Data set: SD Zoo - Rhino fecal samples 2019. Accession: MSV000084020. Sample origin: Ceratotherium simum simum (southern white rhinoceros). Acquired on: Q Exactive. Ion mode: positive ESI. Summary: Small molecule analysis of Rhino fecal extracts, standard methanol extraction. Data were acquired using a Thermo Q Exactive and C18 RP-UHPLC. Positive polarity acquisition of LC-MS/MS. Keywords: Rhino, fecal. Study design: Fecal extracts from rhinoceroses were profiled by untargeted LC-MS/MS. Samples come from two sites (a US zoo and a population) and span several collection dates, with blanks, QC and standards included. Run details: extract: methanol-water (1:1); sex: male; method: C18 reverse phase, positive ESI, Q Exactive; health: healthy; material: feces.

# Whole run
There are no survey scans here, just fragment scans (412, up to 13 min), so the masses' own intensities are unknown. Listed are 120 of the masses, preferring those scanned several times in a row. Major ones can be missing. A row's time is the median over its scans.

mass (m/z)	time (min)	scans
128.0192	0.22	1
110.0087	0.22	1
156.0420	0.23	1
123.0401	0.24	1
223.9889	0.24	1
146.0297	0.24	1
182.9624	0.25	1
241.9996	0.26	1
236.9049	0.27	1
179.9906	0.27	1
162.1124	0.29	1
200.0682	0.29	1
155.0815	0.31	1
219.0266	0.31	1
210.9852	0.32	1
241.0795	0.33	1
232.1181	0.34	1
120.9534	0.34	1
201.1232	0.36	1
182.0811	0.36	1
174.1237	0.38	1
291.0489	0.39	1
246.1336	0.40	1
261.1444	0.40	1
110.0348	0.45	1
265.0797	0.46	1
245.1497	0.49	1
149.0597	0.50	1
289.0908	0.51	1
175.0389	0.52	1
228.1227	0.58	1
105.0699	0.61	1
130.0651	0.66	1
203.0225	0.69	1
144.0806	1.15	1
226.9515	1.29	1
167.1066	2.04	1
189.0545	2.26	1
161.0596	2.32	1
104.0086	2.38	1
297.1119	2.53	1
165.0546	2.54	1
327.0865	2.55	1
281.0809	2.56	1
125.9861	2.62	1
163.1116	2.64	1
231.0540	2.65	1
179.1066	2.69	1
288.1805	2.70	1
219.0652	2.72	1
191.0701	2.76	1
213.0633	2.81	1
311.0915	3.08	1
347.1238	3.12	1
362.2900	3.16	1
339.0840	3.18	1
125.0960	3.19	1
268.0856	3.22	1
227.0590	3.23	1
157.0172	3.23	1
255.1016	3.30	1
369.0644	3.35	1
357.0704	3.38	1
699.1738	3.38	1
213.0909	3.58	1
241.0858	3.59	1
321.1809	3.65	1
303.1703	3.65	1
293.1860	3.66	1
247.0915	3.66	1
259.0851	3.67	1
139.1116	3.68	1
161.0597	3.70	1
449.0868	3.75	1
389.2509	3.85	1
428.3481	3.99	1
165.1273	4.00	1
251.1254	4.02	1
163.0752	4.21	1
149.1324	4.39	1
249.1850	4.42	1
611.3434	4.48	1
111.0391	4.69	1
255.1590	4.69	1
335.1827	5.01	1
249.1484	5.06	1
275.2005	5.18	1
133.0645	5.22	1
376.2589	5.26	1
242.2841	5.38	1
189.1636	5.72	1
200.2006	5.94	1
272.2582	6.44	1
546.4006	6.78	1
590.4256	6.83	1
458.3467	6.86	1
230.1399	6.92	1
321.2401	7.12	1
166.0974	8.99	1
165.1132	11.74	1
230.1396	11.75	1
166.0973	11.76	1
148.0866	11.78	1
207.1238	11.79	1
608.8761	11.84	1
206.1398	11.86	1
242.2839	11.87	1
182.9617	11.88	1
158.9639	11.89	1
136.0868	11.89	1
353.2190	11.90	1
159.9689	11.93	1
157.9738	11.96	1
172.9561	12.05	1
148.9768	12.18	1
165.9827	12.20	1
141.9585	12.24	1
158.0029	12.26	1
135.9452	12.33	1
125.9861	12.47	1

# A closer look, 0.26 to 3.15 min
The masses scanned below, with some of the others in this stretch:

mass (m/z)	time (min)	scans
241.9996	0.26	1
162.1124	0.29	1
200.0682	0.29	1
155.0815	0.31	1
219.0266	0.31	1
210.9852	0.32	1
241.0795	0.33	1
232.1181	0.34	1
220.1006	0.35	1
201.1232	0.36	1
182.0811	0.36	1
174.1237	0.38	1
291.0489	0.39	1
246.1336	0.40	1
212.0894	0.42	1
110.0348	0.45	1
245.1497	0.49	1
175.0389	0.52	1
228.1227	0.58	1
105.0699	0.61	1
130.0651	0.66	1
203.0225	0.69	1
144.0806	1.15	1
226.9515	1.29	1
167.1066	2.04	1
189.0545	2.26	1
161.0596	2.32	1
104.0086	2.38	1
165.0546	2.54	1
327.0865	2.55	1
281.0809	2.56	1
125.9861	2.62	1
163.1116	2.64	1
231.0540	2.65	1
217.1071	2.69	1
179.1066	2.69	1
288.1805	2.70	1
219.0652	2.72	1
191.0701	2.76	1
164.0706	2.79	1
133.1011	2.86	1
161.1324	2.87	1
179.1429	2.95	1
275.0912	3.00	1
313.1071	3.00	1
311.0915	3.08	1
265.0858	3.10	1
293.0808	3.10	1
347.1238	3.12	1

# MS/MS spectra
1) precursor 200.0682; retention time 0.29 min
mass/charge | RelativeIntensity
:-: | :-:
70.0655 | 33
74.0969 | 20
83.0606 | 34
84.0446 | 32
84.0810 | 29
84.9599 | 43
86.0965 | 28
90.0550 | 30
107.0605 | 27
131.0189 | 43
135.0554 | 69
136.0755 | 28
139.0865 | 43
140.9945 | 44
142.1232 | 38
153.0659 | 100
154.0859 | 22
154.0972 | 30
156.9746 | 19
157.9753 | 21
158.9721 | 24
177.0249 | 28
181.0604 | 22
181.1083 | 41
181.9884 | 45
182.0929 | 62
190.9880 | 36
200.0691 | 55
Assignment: The ion is C7H15KNO3+. Another ion of the same compound would help confirm this.

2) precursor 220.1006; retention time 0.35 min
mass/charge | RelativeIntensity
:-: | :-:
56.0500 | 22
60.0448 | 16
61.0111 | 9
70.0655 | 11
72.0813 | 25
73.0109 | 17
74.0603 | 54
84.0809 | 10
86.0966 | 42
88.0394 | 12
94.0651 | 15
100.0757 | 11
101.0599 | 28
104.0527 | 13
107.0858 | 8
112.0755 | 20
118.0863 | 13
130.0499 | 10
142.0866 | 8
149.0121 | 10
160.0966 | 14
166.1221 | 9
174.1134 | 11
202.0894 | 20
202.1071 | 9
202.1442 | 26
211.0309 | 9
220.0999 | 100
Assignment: Best ion formula, uncertain: C9H18NO3S+. Another ion of the same compound would help confirm this.

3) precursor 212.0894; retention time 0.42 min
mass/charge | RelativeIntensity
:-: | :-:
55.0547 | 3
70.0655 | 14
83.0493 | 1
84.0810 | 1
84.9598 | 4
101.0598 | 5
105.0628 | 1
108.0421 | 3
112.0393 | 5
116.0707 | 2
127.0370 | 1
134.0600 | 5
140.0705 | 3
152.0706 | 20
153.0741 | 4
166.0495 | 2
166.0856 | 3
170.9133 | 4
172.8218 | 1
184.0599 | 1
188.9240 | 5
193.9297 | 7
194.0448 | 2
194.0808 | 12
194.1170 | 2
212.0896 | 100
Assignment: The ion is C8H15NNaO4+. Another ion of the same compound would help confirm this.

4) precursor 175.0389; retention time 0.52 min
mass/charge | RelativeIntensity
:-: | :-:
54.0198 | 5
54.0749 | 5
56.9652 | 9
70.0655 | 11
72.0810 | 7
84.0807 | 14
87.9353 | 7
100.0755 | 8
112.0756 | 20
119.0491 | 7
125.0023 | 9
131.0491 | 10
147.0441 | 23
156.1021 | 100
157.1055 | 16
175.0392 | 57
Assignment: Neutral losses: CO to 147.0441, CO2 to 131.0491. Fragments with one fitting formula: 112.0756 C6H10NO+, 100.0755 C5H10NO+, 70.0655 C4H8N+.

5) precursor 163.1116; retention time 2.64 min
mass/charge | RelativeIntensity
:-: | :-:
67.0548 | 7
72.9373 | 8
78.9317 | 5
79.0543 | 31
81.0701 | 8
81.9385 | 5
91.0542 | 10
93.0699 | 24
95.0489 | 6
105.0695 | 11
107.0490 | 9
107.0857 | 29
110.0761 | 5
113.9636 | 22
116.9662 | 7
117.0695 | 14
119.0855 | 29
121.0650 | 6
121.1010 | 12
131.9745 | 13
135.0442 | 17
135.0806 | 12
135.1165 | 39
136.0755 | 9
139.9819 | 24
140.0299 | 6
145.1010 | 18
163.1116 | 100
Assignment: Assigned ions: 135.1165 C10H15+, 107.0857 C8H11+, 79.0543 C6H7+. The ion is C11H15O+.

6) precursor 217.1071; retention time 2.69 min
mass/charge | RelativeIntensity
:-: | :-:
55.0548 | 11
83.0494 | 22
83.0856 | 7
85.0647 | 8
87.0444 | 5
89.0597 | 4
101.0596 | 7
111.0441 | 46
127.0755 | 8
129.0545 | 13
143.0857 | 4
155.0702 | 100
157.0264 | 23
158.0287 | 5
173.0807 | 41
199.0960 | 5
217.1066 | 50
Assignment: Fragment formulas: 173.0807 C8H13O4+, 155.0702 C8H11O3+, 129.0545 C6H9O3+, 111.0441 C6H7O2+, 83.0494 C5H7O+, 55.0548 C4H7+. The ion is C10H17O5+.

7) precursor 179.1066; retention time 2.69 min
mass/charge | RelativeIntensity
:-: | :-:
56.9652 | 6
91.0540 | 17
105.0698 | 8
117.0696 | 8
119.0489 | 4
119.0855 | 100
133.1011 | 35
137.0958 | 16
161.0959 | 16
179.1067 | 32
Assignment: Likely formula C11H14O2 ([M+H]+, ion C11H15O2+).

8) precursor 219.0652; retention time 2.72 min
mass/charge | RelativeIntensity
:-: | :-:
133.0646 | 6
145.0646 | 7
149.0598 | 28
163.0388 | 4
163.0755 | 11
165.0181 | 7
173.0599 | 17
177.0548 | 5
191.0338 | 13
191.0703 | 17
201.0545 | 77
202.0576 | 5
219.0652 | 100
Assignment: Assigned ions: 201.0545 C12H9O3+, 191.0703 C11H11O3+, 191.0338 C10H7O4+, 173.0599 C11H9O2+, 163.0755 C10H11O2+, 149.0598 C9H9O2+. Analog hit: a known compound | Cc1oc(=O)c2c(O)cc(O)c(C=O)c2c1C | [M+H]+ | delta -15.9949 | -O. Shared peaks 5, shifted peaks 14. So [M+H]+ of C12H10O4. The formula is firmer than the structure.

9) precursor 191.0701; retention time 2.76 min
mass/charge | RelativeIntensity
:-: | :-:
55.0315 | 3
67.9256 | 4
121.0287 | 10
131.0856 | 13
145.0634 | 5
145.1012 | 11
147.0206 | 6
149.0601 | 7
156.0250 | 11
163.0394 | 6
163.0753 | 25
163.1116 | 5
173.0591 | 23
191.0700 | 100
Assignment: Fragments: 173.0591 C11H9O2+, 163.0753 C10H11O2+. The ion is C11H11O3+.

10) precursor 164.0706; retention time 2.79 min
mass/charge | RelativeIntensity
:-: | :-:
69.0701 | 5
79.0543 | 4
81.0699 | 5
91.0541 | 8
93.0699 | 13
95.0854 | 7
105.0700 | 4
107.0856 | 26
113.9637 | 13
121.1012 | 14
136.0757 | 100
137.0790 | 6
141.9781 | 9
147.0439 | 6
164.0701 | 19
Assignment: Peaks explained: 136.0757 C8H10NO+, 93.0699 C7H9+, 91.0541 C7H7+. The ion is C9H10NO2+.
Structure candidates for C9H11NO3 [M+H-H2O]+, most likely first: Tyrosine, NC(Cc1ccc(O)cc1)C(=O)O: 15%; 2-(2-imino-6-oxocyclohexylidene)propanoic acid, CC(C(=O)O)=C1C(=N)CCCC1=O: 5%; CC(=O)c1c(CO)cnc(C)c1O: 4%; 3-Hydroxyphenylalanine, NC(Cc1cccc(O)c1)C(=O)O: 3%; other: 73%

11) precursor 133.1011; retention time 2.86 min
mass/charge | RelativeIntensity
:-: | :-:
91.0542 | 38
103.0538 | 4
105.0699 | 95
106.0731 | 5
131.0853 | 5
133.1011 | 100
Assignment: Peaks explained: 105.0699 C8H9+, 103.0538 C8H7+, 91.0542 C7H7+. The ion is C10H13+.

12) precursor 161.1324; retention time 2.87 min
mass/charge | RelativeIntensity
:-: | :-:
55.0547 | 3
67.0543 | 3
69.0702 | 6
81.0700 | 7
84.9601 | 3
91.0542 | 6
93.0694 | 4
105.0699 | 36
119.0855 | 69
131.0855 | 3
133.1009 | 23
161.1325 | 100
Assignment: Fragment formulas: 133.1009 C10H13+, 119.0855 C9H11+, 105.0699 C8H9+, 91.0542 C7H7+, 81.0700 C6H9+, 69.0702 C5H9+. The ion is C12H17+.

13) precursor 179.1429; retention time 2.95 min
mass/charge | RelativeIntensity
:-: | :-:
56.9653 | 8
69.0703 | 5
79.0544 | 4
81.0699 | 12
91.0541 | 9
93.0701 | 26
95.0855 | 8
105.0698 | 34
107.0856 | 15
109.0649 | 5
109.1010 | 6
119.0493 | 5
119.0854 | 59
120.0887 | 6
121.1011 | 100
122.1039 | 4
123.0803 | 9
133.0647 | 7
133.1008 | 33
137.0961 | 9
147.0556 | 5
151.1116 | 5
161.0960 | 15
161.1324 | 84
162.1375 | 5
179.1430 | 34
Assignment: Peaks explained: 161.1324 C12H17+, 121.1011 C9H13+, 119.0854 C9H11+. Likely formula C12H18O ([M+H]+, ion C12H19O+).

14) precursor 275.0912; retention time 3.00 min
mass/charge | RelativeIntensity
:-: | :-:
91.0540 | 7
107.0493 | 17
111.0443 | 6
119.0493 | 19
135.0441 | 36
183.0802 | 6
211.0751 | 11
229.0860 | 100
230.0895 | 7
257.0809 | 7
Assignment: Fragment formulas: 229.0860 C14H13O3+, 135.0441 C8H7O2+, 119.0493 C8H7O+. Likely formula C15H14O5 ([M+H]+, ion C15H15O5+).

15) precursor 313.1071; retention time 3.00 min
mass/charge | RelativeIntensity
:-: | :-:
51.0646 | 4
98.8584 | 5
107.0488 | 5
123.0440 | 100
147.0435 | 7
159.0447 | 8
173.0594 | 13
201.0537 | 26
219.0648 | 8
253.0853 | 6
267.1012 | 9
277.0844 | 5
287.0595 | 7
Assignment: Assigned product ions: 201.0537 C12H9O3+, 123.0440 C7H7O2+. The ion is C18H17O5+.

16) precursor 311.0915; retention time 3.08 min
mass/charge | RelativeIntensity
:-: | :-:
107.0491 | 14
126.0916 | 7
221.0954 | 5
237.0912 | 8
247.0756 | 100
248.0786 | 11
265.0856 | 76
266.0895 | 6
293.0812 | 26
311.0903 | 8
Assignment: Fragment formulas: 293.0812 C18H13O4+, 265.0856 C17H13O3+, 247.0756 C17H11O2+. The ion is C18H15O5+.

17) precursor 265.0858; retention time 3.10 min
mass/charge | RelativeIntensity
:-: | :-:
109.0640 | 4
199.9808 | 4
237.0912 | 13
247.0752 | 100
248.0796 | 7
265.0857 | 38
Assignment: Assigned ions: 247.0752 C17H11O2+, 237.0912 C16H13O2+. Likely formula C17H12O3 ([M+H]+, ion C17H13O3+).

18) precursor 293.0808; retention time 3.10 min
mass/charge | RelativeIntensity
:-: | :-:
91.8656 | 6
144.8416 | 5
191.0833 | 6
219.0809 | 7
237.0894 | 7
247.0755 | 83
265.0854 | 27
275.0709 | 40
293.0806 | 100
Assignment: Peaks explained: 275.0709 C18H11O3+, 247.0755 C17H11O2+. The ion is C18H13O4+.

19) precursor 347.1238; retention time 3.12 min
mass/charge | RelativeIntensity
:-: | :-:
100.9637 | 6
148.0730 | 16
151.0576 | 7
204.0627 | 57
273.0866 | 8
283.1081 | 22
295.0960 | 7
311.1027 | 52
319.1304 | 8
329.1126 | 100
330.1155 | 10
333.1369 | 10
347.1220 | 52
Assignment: Peaks explained: 329.1126 C17H17N2O5+, 311.1027 C17H15N2O4+. Best ion formula, uncertain: C17H19N2O6+.

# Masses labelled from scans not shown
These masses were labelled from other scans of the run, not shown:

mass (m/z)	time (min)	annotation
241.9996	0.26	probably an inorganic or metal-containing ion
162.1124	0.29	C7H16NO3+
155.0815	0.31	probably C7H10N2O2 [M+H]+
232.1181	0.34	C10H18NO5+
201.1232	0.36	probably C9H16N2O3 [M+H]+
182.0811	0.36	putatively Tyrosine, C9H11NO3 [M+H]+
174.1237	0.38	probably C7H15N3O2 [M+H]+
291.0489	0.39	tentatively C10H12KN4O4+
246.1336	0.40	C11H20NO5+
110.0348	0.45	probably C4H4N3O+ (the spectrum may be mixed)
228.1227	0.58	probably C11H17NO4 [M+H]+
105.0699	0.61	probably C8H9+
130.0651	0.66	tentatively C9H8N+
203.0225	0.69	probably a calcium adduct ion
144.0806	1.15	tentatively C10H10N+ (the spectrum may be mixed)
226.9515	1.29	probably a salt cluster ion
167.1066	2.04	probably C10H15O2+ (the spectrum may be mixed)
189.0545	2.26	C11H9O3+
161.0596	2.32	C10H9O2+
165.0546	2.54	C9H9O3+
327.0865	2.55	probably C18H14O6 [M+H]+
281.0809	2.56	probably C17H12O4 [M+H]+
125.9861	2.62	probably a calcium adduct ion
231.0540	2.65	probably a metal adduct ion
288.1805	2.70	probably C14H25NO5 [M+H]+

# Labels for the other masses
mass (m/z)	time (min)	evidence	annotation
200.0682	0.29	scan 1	probably C7H15KNO3+
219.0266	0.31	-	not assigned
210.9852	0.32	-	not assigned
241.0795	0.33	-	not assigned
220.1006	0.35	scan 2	tentatively C9H18NO3S+
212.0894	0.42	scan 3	probably C8H15NNaO4+
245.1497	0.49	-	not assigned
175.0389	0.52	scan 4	not assigned
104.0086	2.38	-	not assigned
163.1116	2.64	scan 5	C11H15O+
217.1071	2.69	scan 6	C10H17O5+
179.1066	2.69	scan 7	probably C11H14O2 [M+H]+
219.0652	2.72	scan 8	probably C12H10O4 [M+H]+
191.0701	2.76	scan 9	C11H11O3+
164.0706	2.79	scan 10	C9H10NO2+
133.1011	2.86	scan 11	C10H13+
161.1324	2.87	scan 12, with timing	probably [M+H-H2O]+ of the molecule that gives 179.1429 (C12H18O)
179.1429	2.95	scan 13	probably C12H18O [M+H]+
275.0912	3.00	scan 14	probably C15H14O5 [M+H]+
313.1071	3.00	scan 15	C18H17O5+
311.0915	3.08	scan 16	C18H15O5+
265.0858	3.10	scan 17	probably C17H12O3 [M+H]+
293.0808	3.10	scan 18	C18H13O4+
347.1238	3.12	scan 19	tentatively C17H19N2O6+

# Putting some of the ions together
- At 2.95 min, 2 masses probably come from one molecule, C12H18O: 179.1429 [M+H]+ and 161.1324 [M+H-H2O]+.